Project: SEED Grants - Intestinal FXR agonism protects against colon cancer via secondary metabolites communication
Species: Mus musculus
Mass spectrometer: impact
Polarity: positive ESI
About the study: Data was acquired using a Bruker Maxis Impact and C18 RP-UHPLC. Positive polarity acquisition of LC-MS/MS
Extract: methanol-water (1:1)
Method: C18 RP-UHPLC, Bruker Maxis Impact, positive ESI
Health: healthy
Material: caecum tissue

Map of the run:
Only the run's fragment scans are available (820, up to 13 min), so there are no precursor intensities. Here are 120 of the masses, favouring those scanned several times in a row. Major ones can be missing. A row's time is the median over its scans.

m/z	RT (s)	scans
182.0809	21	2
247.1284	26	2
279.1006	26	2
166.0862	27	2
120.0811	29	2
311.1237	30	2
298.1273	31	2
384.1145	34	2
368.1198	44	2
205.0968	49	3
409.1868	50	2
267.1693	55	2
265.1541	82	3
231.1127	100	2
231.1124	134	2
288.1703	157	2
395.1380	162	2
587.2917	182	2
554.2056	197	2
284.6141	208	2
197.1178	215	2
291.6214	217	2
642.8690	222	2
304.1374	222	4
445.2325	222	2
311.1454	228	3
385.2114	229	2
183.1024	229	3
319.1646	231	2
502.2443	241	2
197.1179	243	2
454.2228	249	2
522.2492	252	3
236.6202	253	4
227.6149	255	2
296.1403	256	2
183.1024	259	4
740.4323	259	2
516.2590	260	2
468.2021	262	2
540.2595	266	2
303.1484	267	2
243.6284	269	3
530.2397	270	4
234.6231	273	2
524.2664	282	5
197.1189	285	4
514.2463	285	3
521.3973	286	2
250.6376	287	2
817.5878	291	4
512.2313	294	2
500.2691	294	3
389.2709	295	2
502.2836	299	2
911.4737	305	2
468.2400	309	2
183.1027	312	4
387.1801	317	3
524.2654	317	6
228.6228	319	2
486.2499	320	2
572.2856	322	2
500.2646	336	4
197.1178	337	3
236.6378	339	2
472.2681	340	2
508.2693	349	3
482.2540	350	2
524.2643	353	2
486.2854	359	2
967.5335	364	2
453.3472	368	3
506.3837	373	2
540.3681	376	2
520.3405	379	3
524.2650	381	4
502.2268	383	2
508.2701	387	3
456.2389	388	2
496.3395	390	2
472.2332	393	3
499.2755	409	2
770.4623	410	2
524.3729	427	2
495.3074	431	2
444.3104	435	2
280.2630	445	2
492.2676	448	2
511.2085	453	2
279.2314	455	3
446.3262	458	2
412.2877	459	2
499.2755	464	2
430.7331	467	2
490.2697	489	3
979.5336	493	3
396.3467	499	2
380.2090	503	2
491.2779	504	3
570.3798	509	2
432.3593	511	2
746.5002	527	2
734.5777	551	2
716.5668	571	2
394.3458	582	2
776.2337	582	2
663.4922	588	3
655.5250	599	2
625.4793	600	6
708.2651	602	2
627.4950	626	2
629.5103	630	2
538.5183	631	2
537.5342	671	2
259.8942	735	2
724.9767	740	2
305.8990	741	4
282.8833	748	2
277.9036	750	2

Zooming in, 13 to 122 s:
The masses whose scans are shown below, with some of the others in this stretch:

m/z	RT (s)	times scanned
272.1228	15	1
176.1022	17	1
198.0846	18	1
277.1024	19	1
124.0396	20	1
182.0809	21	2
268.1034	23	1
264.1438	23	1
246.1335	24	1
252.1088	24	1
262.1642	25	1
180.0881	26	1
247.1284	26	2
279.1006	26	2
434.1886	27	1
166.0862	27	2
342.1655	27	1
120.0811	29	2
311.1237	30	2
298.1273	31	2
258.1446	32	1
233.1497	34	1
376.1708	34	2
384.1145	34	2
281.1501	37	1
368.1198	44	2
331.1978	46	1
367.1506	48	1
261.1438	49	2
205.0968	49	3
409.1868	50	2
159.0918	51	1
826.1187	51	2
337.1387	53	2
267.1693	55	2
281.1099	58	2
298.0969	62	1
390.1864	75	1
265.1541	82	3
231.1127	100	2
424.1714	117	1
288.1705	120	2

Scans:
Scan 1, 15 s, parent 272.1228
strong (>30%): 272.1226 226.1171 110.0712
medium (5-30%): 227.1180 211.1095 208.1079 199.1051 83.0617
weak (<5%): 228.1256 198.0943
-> Neutral losses: CH2O2 to 226.1171, CH2O2 + H2O to 208.1079, C6H10O5 to 110.0712. By mass alone: 110.0712 C5H8N3+. Often a marker: 110.0712 (histidine immonium); isomers are possible.

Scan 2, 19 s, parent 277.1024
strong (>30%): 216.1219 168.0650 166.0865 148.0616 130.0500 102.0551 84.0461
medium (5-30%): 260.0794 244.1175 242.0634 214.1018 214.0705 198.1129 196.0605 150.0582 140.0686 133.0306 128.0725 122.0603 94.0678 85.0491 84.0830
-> [M+H]+ of C10H16N2O7; a weak lead is .gamma.-Glutamyl-L-glutamic Acid, NC(CCC(=O)NC(CCC(=O)O)C(=O)O)C(=O)O or something close to it. Confidence 0.64. Class: Carboxylic acids and derivatives. This scan alone may not settle the call.
Structure candidates for C10H16N2O7 [M+H]+, most likely first: 0.08 .gamma.-Glutamyl-L-glutamic Acid, NC(CCC(=O)NC(CCC(=O)O)C(=O)O)C(=O)O; 0.04 Glu-glu, NC(CCC(=O)O)C(=O)NC(CCC(=O)O)C(=O)O; 0.88 other
Annotated peaks: 214.0705 C9H12NO5+ (loss of CH5NO2); 196.0605 C9H10NO4+; 168.0650 C8H10NO3+ (loss of C2H7NO4); 166.0865 C9H12NO2+ (loss of CH5NO5); 130.0500 C5H8NO3+ (loss of C5H9NO4); 122.0603 C7H8NO+ (loss of C3H9NO6); 102.0551 C4H8NO2+ (loss of C6H9NO5)

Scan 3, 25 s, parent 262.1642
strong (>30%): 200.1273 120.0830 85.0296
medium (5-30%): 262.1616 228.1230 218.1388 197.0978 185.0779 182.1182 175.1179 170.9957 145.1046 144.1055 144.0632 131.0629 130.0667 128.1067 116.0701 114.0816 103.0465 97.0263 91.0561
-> The ion is C12H24NO5+. This scan alone may not settle the call.

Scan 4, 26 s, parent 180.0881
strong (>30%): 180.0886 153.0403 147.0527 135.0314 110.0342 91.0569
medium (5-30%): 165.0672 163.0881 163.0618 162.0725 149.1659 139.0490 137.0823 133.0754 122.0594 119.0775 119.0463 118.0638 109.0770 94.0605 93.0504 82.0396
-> Best ion formula, uncertain: C7H10N5O+. This scan alone may not settle the call.

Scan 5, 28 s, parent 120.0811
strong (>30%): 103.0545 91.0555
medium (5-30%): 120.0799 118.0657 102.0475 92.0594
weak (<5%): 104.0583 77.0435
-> The ion is C8H10N+. This scan alone may not settle the call. Confidence 0.96.
Annotated peaks: 120.0799 C8H10N+ (precursor); 103.0545 C8H7+ (loss of NH3)

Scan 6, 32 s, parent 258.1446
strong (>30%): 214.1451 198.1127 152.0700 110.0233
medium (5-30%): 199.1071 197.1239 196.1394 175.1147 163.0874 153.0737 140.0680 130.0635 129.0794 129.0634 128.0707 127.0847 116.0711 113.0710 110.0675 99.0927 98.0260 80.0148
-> By mass alone: 128.0707 C6H10NO2+, 116.0711 C5H10NO2+, 113.0710 C5H9N2O+, 110.0233 C5H4NO2+.

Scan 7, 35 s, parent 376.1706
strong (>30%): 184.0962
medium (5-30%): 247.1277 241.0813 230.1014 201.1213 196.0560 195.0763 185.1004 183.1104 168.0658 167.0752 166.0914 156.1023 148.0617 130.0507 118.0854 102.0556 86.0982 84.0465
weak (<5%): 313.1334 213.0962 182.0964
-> Likely formula C15H25N3O8 ([M+H]+, ion C15H26N3O8+). Confidence 0.93. Class: Carboxylic acids and derivatives.
Structure candidates for C15H25N3O8 [M+H]+, most likely first: 0.17 CC(C)C(NC(=O)CCC(NC(=O)CCC(N)C(=O)O)C(=O)O)C(=O)O (in silico); 0.83 other
Annotated peaks: 241.0813 C10H13N2O5+ (loss of C5H13NO3); 230.1014 C10H16NO5+ (loss of C5H10N2O3); 213.0962 C7H17O7+ (loss of C8H9N3O); 196.0560 C4H10N3O6+ (loss of C11H16O2); 195.0763 C9H11N2O3+ (loss of C6H15NO5); 184.0962 C9H14NO3+ (loss of C6H12N2O5); 182.0964 C13H12N+; 168.0658 C8H10NO3+; 156.1023 C8H14NO2+; 130.0507 C5H8NO3+; 118.0854 C5H12NO2+; 102.0556 C4H8NO2+

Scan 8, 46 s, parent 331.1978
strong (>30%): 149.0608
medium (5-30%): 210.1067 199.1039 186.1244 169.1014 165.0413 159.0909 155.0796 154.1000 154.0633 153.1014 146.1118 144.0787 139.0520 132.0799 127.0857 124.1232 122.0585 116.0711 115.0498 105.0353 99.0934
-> Best ion formula, uncertain: C14H27N4O5+. This spectrum alone may not be enough to confirm it.

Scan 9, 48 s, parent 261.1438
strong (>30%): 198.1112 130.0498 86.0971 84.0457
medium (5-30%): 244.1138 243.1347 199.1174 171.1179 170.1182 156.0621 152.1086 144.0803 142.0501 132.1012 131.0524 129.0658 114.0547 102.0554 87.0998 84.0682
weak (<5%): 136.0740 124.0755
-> The ion is C11H21N2O5+.

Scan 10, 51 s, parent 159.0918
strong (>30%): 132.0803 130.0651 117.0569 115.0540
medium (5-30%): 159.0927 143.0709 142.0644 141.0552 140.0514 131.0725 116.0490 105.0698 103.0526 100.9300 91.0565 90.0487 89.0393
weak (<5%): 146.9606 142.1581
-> Likely formula C10H10N2 ([M+H]+, ion C10H11N2+). Confidence 0.94. Class: Indoles and derivatives.
Structure candidates for C10H10N2 [M+H]+, most likely first: 0.39 1,2,3,4-tetrahydropyrrolo[2,3-b]indole, c1ccc2c3c([nH]c2c1)NCC3; 0.10 3-(aziridin-2-yl)-1H-indole, c1ccc2c(C3CN3)c[nH]c2c1; 0.06 2-(1H-indol-3-yl)ethanimine, N=CCc1c[nH]c2ccccc12; 0.45 other
Annotated peaks: 159.0927 C10H11N2+ (precursor); 142.0644 C10H8N+ (loss of NH3); 132.0803 C9H10N+ (loss of HCN); 130.0651 C9H8N+ (loss of CH3N); 117.0569 C8H7N+•; 116.0490 C8H6N+ (loss of C2H5N); 115.0540 C9H7+ (loss of CH4N2); 105.0698 C8H9+ (loss of C2H2N2); 89.0393 C7H5+ (loss of C3H6N2)

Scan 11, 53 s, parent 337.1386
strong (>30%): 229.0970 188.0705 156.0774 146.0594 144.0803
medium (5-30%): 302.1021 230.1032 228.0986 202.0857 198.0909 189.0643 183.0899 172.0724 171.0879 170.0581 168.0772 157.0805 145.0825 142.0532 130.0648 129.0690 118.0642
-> Likely formula C16H20N2O6 ([M+H]+, ion C16H21N2O6+). Confidence 0.93.
Structure candidates for C16H20N2O6 [M+H]+, most likely first: 0.11 NC(Cc1cn(C2OCC(O)C(O)C2O)c2ccccc12)C(=O)O; 0.09 NC(Cc1cn(C2OC(CO)C(O)C2O)c2ccccc12)C(=O)O (in silico); 0.08 O=C(O)C1Cc2c([nH]c3ccccc23)C(C(O)C(O)C(O)CO)N1; 0.07 NC(Cc1c(C2OCC(O)C(O)C2O)[nH]c2ccccc12)C(=O)O; 0.65 other
Annotated peaks: 302.1021 C16H16NO5+ (loss of H2O + NH3); 229.0970 C13H13N2O2+ (loss of C3H8O4); 228.0986 C11H16O5+•; 202.0857 C12H12NO2+ (loss of C4H9NO4); 198.0909 C13H12NO+ (loss of C3H9NO5); 188.0705 C11H10NO2+ (loss of C5H11NO4); 170.0581 C8H10O4+•; 168.0772 C9H12O3+•; 146.0594 C9H8NO+ (loss of C7H13NO5); 144.0803 C10H10N+ (loss of C6H11NO6); 142.0532 C9H6N2+•; 130.0648 C9H8N+; 129.0690 C10H9+; 118.0642 C8H8N+

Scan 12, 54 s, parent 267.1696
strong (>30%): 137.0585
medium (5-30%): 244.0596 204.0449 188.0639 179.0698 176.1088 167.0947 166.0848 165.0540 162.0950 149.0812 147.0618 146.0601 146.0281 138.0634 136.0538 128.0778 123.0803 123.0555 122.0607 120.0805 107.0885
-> Likely formula C14H22N2O3 ([M+H]+, ion C14H23N2O3+).

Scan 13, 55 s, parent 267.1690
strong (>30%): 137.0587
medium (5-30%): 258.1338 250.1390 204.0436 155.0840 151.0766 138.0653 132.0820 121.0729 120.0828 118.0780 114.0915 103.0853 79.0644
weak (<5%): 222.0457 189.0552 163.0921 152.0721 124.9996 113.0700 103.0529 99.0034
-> The ion is C14H23N2O3+. This scan alone may not settle the call.

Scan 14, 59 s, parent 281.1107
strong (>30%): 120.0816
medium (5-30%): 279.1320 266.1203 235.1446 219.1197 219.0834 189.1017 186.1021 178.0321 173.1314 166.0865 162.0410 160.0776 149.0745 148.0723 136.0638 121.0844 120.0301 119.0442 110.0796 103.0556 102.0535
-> By mass alone: 166.0865 C9H12NO2+, 162.0410 C6H4N5O+.

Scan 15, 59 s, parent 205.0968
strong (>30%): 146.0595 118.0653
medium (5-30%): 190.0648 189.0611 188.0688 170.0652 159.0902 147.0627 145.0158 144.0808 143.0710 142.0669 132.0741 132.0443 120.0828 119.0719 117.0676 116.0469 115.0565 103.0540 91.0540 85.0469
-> Likely formula C11H12N2O2 ([M+H]+, ion C11H13N2O2+). This scan alone may not settle the call. Confidence 0.79.
Structure candidates for C11H12N2O2 [M+H]+, most likely first: 0.28 Tryptophan, NC(Cc1c[nH]c2ccccc12)C(=O)O; 0.72 other
Annotated peaks: 146.0595 C9H8NO+ (loss of C2H5NO); 144.0808 C10H10N+ (loss of CH3NO2); 132.0443 C8H6NO+ (loss of C3H7NO); 118.0653 C8H8N+ (loss of C3H5NO2); 103.0540 C8H7+ (loss of C3H6N2O2); 91.0540 C7H7+ (loss of C4H6N2O2)

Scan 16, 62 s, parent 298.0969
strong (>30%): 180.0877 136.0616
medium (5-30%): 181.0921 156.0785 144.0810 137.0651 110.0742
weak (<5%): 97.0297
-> Likely formula C11H15N5O3S ([M+H]+, ion C11H16N5O3S+). Confidence 0.97.
Structure candidates for C11H15N5O3S [M+H]+, most likely first: 0.28 5'-methylthioadenosine, CSCC1OC(n2cnc3c(N)ncnc32)C(O)C1O; 0.05 CSC1C(O)C(CO)OC1n1cnc2c(N)ncnc21; 0.67 other
Annotated peaks: 180.0877 C7H10N5O+ (loss of C4H6O2S); 136.0616 C5H6N5+ (loss of C6H10O3S)

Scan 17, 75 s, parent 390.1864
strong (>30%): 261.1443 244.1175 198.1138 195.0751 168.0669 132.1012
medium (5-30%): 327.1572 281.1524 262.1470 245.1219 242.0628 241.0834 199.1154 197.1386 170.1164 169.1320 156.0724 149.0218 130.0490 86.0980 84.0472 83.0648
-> Best ion formula, uncertain: C16H28N3O8+. This scan alone may not settle the call.

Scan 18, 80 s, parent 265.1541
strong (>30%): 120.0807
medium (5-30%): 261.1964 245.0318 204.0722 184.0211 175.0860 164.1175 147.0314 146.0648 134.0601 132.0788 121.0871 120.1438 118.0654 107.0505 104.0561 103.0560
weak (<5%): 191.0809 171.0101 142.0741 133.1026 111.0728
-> Likely formula C14H20N2O3 ([M+H]+, ion C14H21N2O3+). Confidence 0.84. Class: Carboxylic acids and derivatives.
Annotated peaks: 191.0809 C10H11N2O2+ (loss of C4H10O); 175.0860 C10H11N2O+ (loss of C4H10O2); 134.0601 C8H8NO+ (loss of C6H13NO2); 120.0807 C8H10N+ (loss of C6H11NO3); 118.0654 C8H8N+ (loss of C6H13NO3)

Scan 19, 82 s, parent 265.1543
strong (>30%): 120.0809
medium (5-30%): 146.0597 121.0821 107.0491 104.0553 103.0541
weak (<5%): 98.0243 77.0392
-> [M+H]+ of C14H20N2O3; a weak lead is Phenylalanylvaline, CC(C)C(NC(=O)C(N)Cc1ccccc1)C(=O)O or something close to it. Confidence 0.62. Class: Carboxylic acids and derivatives.
Annotated peaks: 146.0597 C9H8NO+ (loss of C5H13NO2); 120.0809 C8H10N+ (loss of C6H11NO3); 107.0491 C7H7O+ (loss of C7H14N2O2); 103.0541 C8H7+ (loss of C6H14N2O3); 98.0243 C4H4NO2+ (loss of C10H17NO); 77.0392 C6H5+ (loss of C8H16N2O3)

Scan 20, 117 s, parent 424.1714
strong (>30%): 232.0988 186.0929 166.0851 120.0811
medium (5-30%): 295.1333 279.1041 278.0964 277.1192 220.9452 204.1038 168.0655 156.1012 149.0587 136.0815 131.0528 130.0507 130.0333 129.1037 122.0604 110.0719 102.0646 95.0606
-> Likely formula C19H25N3O8 ([M+H]+, ion C19H26N3O8+). Confidence 0.80. Class: Carboxylic acids and derivatives.
Structure candidates for C19H25N3O8 [M+H]+, most likely first: 0.05 NC(CCC(=O)NC(Cc1ccccc1)C(=O)NC(CCC(=O)O)C(=O)O)C(=O)O (in silico); 0.05 Glu-Phe-Glu, NC(CCC(=O)O)C(=O)NC(Cc1ccccc1)C(=O)NC(CCC(=O)O)C(=O)O; 0.04 Phe-Glu-Glu, NC(Cc1ccccc1)C(=O)NC(CCC(=O)O)C(=O)NC(CCC(=O)O)C(=O)O; 0.04 NC(CCC(=O)NC(CCC(=O)O)C(=O)NC(Cc1ccccc1)C(=O)O)C(=O)O (in silico); 0.03 NC(CCC(=O)NC(Cc1ccccc1)C(=O)O)C(=O)NC(CCC(=O)O)C(=O)O (in silico); 0.79 other
Annotated peaks: 277.1192 C14H17N2O4+ (loss of C5H9NO4); 232.0988 C16H12N2+•; 168.0655 C8H10NO3+; 156.1012 C8H14NO2+; 130.0507 C5H8NO3+; 122.0604 C7H8NO+; 120.0811 C8H10N+; 110.0719 C5H8N3+; 95.0606 C5H7N2+

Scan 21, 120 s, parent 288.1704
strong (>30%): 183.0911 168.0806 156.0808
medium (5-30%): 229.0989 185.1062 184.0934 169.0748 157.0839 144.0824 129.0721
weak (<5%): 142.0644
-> Best ion formula, uncertain: C16H22N3O2+. Confidence 0.62.
Annotated peaks: 168.0806 C12H10N+ (loss of C4H12N2O2); 156.0808 C11H10N+ (loss of C5H12N2O2); 142.0644 C10H8N+ (loss of C6H14N2O2)

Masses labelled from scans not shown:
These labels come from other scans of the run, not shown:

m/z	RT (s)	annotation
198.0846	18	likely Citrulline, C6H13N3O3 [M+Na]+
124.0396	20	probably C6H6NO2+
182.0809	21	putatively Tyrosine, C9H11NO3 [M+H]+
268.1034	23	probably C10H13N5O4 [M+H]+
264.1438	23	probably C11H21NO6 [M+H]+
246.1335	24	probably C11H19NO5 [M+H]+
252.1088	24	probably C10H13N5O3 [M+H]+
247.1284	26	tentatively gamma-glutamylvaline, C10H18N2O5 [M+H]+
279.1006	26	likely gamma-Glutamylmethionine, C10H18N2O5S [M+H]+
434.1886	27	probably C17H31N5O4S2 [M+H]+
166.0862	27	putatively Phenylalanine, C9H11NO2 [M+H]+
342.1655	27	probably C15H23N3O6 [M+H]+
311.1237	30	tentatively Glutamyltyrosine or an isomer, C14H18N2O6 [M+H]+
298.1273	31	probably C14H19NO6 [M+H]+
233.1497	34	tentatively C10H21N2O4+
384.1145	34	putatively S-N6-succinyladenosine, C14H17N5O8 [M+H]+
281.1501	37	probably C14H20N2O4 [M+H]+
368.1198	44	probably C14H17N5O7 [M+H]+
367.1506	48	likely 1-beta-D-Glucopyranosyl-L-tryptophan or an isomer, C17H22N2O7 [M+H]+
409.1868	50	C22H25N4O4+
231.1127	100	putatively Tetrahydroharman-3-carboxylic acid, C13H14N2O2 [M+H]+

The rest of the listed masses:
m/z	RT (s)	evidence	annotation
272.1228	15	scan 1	unknown
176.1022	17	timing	probably [M+H]+ of the molecule that gives 198.0846 (likely Citrulline)
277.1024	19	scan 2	tentatively .gamma.-Glutamyl-L-glutamic Acid or an isomer, C10H16N2O7 [M+H]+
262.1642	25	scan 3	probably C12H24NO5+
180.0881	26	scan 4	tentatively C7H10N5O+
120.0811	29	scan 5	probably C8H10N+
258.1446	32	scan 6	unknown
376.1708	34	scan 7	probably C15H25N3O8 [M+H]+
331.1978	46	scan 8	tentatively C14H27N4O5+
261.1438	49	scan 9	probably C11H21N2O5+
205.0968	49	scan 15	probably C11H12N2O2 [M+H]+
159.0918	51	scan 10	probably C10H10N2 [M+H]+
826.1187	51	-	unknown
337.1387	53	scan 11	probably C16H20N2O6 [M+H]+
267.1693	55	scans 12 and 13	probably C14H22N2O3 [M+H]+
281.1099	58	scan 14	unknown
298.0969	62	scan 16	probably C11H15N5O3S [M+H]+
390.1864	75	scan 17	tentatively C16H28N3O8+
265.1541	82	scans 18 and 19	tentatively Phenylalanylvaline or an isomer, C14H20N2O3 [M+H]+
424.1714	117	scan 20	probably C19H25N3O8 [M+H]+
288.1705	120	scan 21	tentatively C16H22N3O2+

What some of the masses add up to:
- At 18 s, 2 masses probably come from one molecule, likely Citrulline (C6H13N3O3): 198.0846 [M+Na]+ and 176.1022 [M+H]+.